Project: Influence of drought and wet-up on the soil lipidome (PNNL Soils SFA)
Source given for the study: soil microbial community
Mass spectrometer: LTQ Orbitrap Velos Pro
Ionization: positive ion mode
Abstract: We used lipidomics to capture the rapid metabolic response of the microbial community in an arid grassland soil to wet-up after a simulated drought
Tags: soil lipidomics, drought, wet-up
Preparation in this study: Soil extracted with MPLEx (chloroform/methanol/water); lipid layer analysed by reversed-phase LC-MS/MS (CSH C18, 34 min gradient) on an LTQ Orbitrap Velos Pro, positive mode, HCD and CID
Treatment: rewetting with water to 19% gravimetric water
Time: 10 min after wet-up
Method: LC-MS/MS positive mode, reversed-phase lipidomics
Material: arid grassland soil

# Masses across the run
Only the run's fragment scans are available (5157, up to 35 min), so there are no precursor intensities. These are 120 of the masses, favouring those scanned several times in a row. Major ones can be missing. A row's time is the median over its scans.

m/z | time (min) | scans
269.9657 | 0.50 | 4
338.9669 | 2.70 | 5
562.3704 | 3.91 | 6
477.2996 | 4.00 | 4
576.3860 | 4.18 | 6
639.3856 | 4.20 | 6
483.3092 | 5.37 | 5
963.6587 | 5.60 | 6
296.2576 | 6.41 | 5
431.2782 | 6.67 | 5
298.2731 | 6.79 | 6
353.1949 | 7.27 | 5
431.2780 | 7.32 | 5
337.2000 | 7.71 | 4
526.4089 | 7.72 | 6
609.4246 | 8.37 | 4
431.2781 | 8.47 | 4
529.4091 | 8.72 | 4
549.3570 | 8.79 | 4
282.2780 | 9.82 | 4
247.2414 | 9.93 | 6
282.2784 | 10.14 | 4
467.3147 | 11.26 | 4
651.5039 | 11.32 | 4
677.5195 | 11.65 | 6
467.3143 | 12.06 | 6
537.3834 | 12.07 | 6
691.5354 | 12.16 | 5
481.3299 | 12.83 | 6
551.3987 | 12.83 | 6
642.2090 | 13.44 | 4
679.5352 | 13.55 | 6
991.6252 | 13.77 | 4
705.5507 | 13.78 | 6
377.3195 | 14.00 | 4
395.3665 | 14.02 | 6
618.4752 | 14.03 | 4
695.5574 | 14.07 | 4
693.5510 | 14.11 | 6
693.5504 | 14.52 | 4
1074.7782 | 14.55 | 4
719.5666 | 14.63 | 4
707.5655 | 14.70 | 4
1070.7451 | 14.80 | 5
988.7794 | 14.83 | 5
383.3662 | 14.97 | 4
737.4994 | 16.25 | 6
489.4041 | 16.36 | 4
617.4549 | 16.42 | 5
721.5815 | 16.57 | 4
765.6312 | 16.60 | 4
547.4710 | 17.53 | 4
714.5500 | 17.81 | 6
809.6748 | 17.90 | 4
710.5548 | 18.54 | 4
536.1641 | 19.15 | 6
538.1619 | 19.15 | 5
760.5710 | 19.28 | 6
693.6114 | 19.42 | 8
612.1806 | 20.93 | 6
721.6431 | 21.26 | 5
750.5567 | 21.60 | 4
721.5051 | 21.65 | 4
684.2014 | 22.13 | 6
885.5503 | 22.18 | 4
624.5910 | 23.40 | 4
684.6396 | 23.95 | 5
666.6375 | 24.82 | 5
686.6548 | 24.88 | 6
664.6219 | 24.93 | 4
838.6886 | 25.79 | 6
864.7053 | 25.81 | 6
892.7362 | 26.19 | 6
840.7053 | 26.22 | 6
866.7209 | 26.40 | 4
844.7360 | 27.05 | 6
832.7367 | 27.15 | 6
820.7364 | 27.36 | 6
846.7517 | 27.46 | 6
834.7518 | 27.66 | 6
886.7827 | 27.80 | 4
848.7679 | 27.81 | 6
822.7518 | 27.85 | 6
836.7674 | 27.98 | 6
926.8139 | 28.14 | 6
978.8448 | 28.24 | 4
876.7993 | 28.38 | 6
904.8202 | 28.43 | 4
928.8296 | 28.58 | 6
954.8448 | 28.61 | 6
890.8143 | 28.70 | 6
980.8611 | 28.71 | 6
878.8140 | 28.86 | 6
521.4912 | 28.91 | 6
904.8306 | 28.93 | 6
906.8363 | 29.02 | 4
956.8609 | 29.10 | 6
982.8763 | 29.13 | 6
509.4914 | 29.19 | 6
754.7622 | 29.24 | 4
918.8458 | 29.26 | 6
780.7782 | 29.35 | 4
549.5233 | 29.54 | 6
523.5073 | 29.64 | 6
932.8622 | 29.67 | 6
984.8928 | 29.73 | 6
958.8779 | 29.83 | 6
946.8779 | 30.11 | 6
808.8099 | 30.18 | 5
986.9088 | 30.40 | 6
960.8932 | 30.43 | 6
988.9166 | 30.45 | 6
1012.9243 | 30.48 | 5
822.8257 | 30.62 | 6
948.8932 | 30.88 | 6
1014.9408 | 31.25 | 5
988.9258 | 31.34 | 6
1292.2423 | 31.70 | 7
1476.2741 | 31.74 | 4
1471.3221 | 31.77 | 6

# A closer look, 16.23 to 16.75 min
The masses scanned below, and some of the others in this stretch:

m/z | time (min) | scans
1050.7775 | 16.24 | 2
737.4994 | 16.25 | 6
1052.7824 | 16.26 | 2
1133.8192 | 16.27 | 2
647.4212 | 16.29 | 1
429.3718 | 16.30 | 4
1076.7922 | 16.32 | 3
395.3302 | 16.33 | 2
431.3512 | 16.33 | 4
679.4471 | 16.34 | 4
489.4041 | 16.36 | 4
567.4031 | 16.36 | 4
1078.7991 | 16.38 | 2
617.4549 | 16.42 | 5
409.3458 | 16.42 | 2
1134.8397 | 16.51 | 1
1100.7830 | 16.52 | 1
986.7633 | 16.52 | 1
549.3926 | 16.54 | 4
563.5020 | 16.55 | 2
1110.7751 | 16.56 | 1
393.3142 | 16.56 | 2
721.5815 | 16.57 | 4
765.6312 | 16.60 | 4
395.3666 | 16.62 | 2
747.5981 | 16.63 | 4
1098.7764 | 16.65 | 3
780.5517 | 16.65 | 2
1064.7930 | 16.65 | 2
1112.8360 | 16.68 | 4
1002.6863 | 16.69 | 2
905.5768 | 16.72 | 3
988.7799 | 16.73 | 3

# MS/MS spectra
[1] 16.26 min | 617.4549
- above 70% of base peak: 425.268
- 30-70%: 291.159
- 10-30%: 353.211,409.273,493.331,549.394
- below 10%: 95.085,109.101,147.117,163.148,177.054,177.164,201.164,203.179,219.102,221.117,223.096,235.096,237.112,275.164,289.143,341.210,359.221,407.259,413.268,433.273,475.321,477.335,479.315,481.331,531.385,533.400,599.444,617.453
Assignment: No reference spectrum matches. Ranked ion formulas (unconfirmed): C41H61O4+ 0.87. Top candidate: [M+H]+ of C41H60O4. Assuming C41H61O4+: fragment formulas: 549.394 C36H53O4+, 533.400 C36H53O3+, 493.331 C32H45O4+, 481.331 C31H45O4+, 479.315 C31H43O4+, 475.321 C32H43O3+, 425.268 C27H37O4+, 409.273 C27H37O3+, 359.221 C22H31O4+, 353.211 C23H29O3+, 291.159 C17H23O4+, 289.143 C17H21O4+, 237.112 C13H17O4+, 235.096 C13H15O4+, 219.102 C13H15O3+, 203.179 C15H23+, 177.164 C13H21+, 177.054 C10H9O3+. Losses from the precursor: C5H8 to 549.394.

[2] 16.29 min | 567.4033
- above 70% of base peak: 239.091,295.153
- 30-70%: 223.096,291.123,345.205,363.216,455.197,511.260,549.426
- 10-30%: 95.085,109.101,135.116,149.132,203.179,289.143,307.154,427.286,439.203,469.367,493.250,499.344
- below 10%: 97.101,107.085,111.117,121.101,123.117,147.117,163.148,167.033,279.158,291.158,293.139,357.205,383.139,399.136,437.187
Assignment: C36H55O5+; most likely C36H54O5 as [M+H]+. No structure assigned. Estimated probability 0.76.
Peaks:
  95.085 = C7H11+
  97.101 = C7H13+
  107.085 = C8H11+
  109.101 = C8H13+
  111.117 = C8H15+
  121.101 = C9H13+
  123.117 = C9H15+
  135.116 = C10H15+
  147.117 = C11H15+
  149.132 = C11H17+
  163.148 = C12H19+
  167.033 = C8H7O4+
  203.179 = C15H23+
  223.096 = C12H15O4+
  239.091 = C12H15O5+
  279.158 = C16H23O4+
  289.143 = C17H21O4+
  291.123 = C16H19O5+
  291.158 = C17H23O4+
  293.139 = C16H21O5+
  295.153 = C16H23O5+
  307.154 = C17H23O5+
  345.205 = C21H29O4+
  357.205 = C22H29O4+
  363.216 = C21H31O5+
  469.367 = C31H49O3+

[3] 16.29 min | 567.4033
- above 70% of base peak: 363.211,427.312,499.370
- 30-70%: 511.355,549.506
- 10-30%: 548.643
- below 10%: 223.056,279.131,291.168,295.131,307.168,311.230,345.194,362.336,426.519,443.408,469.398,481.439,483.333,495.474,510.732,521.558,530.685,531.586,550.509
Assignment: Ion formula probably C36H55O5+. A better scan would help confirm this. Some main peaks are unassigned, so the spectrum may be mixed.

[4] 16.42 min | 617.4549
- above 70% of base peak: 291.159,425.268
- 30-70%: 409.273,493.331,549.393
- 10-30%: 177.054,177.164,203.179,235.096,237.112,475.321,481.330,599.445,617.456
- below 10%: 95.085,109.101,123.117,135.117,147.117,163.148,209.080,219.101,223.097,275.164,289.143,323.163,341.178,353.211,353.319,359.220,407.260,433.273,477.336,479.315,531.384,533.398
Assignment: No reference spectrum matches. Ranked ion formulas (unconfirmed): C41H61O4+ 0.87. Top candidate: [M+H]+ of C41H60O4. Assuming C41H61O4+: assigned product ions: 599.445 C41H59O3+, 549.393 C36H53O4+, 533.398 C36H53O3+, 531.384 C36H51O3+, 493.331 C32H45O4+, 481.330 C31H45O4+, 479.315 C31H43O4+, 477.336 C32H45O3+, 475.321 C32H43O3+, 425.268 C27H37O4+, 409.273 C27H37O3+, 359.220 C22H31O4+, 353.319 C26H41+, 353.211 C23H29O3+, 291.159 C17H23O4+, 289.143 C17H21O4+, 275.164 C17H23O3+, 237.112 C13H17O4+, 235.096 C13H15O4+, 219.101 C13H15O3+, 203.179 C15H23+, 177.164 C13H21+, 177.054 C10H9O3+, 163.148 C12H19+, 147.117 C11H15+, 109.101 C8H13+, 95.085 C7H11+. Losses from the precursor: H2O to 599.445, C5H8 to 549.393.

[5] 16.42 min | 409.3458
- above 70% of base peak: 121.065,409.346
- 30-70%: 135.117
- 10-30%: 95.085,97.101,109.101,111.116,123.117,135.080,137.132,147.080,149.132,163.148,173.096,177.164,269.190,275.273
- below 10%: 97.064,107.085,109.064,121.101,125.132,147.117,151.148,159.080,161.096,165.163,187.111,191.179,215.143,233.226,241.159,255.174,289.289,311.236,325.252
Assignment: The ion is C29H45O+. Estimated probability 0.98.
Peaks:
  95.085 = C7H11+
  97.064 = C6H9O+
  97.101 = C7H13+
  107.085 = C8H11+
  109.064 = C7H9O+
  109.101 = C8H13+
  111.116 = C8H15+
  121.065 = C8H9O+
  121.101 = C9H13+
  123.117 = C9H15+
  125.132 = C9H17+
  135.080 = C9H11O+
  135.117 = C10H15+
  137.132 = C10H17+
  147.080 = C10H11O+
  147.117 = C11H15+
  149.132 = C11H17+
  151.148 = C11H19+
  159.080 = C11H11O+
  161.096 = C11H13O+
  163.148 = C12H19+
  165.163 = C12H21+
  173.096 = C12H13O+
  177.164 = C13H21+
  187.111 = C13H15O+
  191.179 = C14H23+
  215.143 = C15H19O+
  233.226 = C17H29+
  241.159 = C17H21O+
  255.174 = C18H23O+
  269.190 = C19H25O+
  275.273 = C20H35+
  289.289 = C21H37+
  311.236 = C22H31O+
  325.252 = C23H33O+
  409.346 = precursor

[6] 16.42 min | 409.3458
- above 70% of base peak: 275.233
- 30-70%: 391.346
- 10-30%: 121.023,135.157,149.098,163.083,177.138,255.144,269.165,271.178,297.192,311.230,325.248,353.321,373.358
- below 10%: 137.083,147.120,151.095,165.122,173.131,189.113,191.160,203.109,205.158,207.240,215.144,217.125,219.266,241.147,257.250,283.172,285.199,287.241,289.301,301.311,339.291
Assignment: The ion is C29H45O+. A better scan would help confirm this. Some main peaks are unassigned, so the spectrum may be mixed.

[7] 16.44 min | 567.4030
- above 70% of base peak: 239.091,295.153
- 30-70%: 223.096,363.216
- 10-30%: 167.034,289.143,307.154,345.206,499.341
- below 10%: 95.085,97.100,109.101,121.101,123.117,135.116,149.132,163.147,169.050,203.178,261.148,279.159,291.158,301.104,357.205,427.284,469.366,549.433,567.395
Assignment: [M+H]+ of C36H54O5; a weak lead is Furoadhyperforin B, CCC(C)C(=O)C12C(=O)C3=C(OC(C(C)(C)O)C3)C(CC=C(C)C)(CC(CC=C(C)C)C1(C)CCC=C(C)C)C2=O or something close to it. Estimated probability 0.52. Class: Prenol lipids.
Peaks:
  95.085 = C7H11+
  109.101 = C8H13+
  135.116 = C10H15+
  167.034 = C8H7O4+
  223.096 = C12H15O4+
  239.091 = C12H15O5+
  279.159 = C16H23O4+
  289.143 = C17H21O4+
  291.158 = C17H23O4+
  295.153 = C16H23O5+
  307.154 = C17H23O5+
  345.206 = C21H29O4+
  357.205 = C22H29O4+
  363.216 = C21H31O5+
  427.284 = C27H39O4+
  499.341 = C31H47O5+

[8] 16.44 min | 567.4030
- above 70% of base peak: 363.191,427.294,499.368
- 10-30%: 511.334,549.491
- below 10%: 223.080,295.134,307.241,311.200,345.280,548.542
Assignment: The ion is C36H55O5+. A better scan would help confirm this. Some main peaks are unassigned, so the spectrum may be mixed.

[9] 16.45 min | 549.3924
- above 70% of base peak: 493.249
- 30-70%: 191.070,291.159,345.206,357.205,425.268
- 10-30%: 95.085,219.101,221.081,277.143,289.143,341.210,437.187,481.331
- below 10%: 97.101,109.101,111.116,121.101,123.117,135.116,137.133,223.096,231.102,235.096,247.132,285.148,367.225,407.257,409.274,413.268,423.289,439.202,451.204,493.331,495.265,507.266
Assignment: Ion formula probably C36H53O4+. Estimated probability 0.56.
Peaks:
  95.085 = C7H11+
  97.101 = C7H13+
  109.101 = C8H13+
  111.116 = C8H15+
  121.101 = C9H13+
  123.117 = C9H15+
  135.116 = C10H15+
  137.133 = C10H17+
  191.070 = C11H11O3+
  219.101 = C13H15O3+
  221.081 = C12H13O4+
  223.096 = C12H15O4+
  231.102 = C14H15O3+
  235.096 = C13H15O4+
  247.132 = C15H19O3+
  277.143 = C16H21O4+
  285.148 = C18H21O3+
  289.143 = C17H21O4+
  291.159 = C17H23O4+
  341.210 = C22H29O3+
  345.206 = C21H29O4+
  357.205 = C22H29O4+
  407.257 = C27H35O3+
  409.274 = C27H37O3+
  413.268 = C26H37O4+
  423.289 = C28H39O3+
  425.268 = C27H37O4+
  481.331 = C31H45O4+
  493.331 = C32H45O4+

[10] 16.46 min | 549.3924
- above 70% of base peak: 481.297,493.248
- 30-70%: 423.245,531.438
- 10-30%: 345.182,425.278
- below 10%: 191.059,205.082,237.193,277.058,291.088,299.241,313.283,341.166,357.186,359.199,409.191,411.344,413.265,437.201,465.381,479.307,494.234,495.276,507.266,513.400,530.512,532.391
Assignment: Ion formula probably C36H53O4+. A better scan would help confirm this. Some main peaks are unassigned, so the spectrum may be mixed.

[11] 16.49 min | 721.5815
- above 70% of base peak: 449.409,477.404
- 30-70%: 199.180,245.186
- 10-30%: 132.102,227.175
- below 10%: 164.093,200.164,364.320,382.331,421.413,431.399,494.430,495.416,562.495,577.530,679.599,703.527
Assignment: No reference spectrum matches. Ranked ion formulas (unconfirmed): C39H82N2O7P+ 0.12. By mass alone: 132.102 C6H14NO2+.

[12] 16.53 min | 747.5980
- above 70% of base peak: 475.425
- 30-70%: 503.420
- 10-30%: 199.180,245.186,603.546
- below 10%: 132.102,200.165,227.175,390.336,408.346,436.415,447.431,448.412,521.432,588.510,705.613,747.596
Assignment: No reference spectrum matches. Ranked ion formulas (unconfirmed): C41H84N2O7P+ 0.51; C43H79N4O6+ 0.09. Top candidate: [M+H]+ of C41H83N2O7P. Assuming C41H84N2O7P+: peaks explained: 503.420 C29H60O4P+, 475.425 C28H60O3P+, 436.415 C28H54NO2+, 408.346 C25H46NO3+, 390.336 C25H44NO2+, 245.186 C12H25N2O3+, 227.175 C12H23N2O2+, 199.180 C11H23N2O+, 132.102 C6H14NO2+.

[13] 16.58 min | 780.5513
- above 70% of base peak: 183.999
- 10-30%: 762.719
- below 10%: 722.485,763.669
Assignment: Ion formula probably C44H79NO8P+. A better scan would help confirm this.

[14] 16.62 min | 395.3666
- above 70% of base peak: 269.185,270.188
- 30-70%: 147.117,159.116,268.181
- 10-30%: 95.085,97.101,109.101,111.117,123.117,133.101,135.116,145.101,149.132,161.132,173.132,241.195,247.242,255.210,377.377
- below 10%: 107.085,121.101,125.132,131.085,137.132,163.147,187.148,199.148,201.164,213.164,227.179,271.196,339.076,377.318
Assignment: Ion formula probably C29H47+. Estimated probability 0.86. Class: Steroids and steroid derivatives. A better scan would help confirm this.
Peaks:
  95.085 = C7H11+
  97.101 = C7H13+
  107.085 = C8H11+
  109.101 = C8H13+
  111.117 = C8H15+
  121.101 = C9H13+
  123.117 = C9H15+
  125.132 = C9H17+
  131.085 = C10H11+
  133.101 = C10H13+
  135.116 = C10H15+
  137.132 = C10H17+
  145.101 = C11H13+
  147.117 = C11H15+
  149.132 = C11H17+
  159.116 = C12H15+
  161.132 = C12H17+
  163.147 = C12H19+
  173.132 = C13H17+
  187.148 = C14H19+
  199.148 = C15H19+
  227.179 = C17H23+
  241.195 = C18H25+
  247.242 = C18H31+
  255.210 = C19H27+
Chance of each structure:
  Ikshusterol, CCC(CCC(C)C1CCC2C3C(O)C=C4CC(O)CCC4(C)C3CCC12C)C(C)C as [M+H-2H2O]+ 15%
  Stigmast-4-ene-3,6-diol, CCC(CCC(C)C1CCC2C3CC(O)C4=CC(O)CCC4(C)C3CCC12C)C(C)C as [M+H-2H2O]+ 4%
  CCC(CCC(C)C1CCC2C3C=CC4=CC=CCC4(C)C3CCC12C)C(C)C as [M+H]+ 3%
  not listed 78%

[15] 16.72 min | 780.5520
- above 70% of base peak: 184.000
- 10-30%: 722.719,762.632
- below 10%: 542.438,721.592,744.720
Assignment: Tentatively the lipid PC 36:5 (C44H78NO8P, [M+H]+). Estimated probability 0.69.
Peaks:
  184.000 = C3H7NO6P+

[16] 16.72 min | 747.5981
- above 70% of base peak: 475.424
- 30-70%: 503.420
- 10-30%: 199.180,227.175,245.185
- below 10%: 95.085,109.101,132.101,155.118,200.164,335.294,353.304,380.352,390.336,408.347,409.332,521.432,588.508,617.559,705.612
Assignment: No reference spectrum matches. Ranked ion formulas (unconfirmed): C41H84N2O7P+ 0.51; C43H79N4O6+ 0.10. Top candidate: [M+H]+ of C41H83N2O7P. Assuming C41H84N2O7P+: fragments: 503.420 C29H60O4P+, 475.424 C28H60O3P+, 408.347 C25H46NO3+, 390.336 C25H44NO2+, 335.294 C22H39O2+, 245.185 C12H25N2O3+, 227.175 C12H23N2O2+, 199.180 C11H23N2O+, 132.101 C6H14NO2+.

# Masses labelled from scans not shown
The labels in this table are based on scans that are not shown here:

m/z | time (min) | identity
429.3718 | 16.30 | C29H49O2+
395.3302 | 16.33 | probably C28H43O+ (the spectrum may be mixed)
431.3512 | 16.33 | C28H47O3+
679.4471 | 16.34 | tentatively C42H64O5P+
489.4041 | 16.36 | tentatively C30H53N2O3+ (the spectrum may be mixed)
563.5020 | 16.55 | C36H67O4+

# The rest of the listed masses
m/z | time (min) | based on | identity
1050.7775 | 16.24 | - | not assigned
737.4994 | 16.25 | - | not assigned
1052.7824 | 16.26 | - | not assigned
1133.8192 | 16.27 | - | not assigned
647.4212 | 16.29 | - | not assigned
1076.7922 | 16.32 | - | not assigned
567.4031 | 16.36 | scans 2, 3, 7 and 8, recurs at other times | tentatively Furoadhyperforin B or an isomer, C36H54O5 [M+H]+ (perhaps background, or a peak's tail)
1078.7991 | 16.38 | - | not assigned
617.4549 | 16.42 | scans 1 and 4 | not assigned
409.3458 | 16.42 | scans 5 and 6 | C29H45O+
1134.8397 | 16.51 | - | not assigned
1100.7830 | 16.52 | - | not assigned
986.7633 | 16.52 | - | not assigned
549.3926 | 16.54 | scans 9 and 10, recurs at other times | tentatively C36H53O4+ (perhaps background, or a peak's tail)
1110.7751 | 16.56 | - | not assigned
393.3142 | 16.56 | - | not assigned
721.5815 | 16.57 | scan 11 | not assigned
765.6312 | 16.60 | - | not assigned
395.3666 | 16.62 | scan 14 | tentatively C29H47+
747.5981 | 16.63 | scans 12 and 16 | not assigned
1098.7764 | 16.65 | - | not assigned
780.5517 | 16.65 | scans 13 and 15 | tentatively PC 36:5, C44H78NO8P [M+H]+
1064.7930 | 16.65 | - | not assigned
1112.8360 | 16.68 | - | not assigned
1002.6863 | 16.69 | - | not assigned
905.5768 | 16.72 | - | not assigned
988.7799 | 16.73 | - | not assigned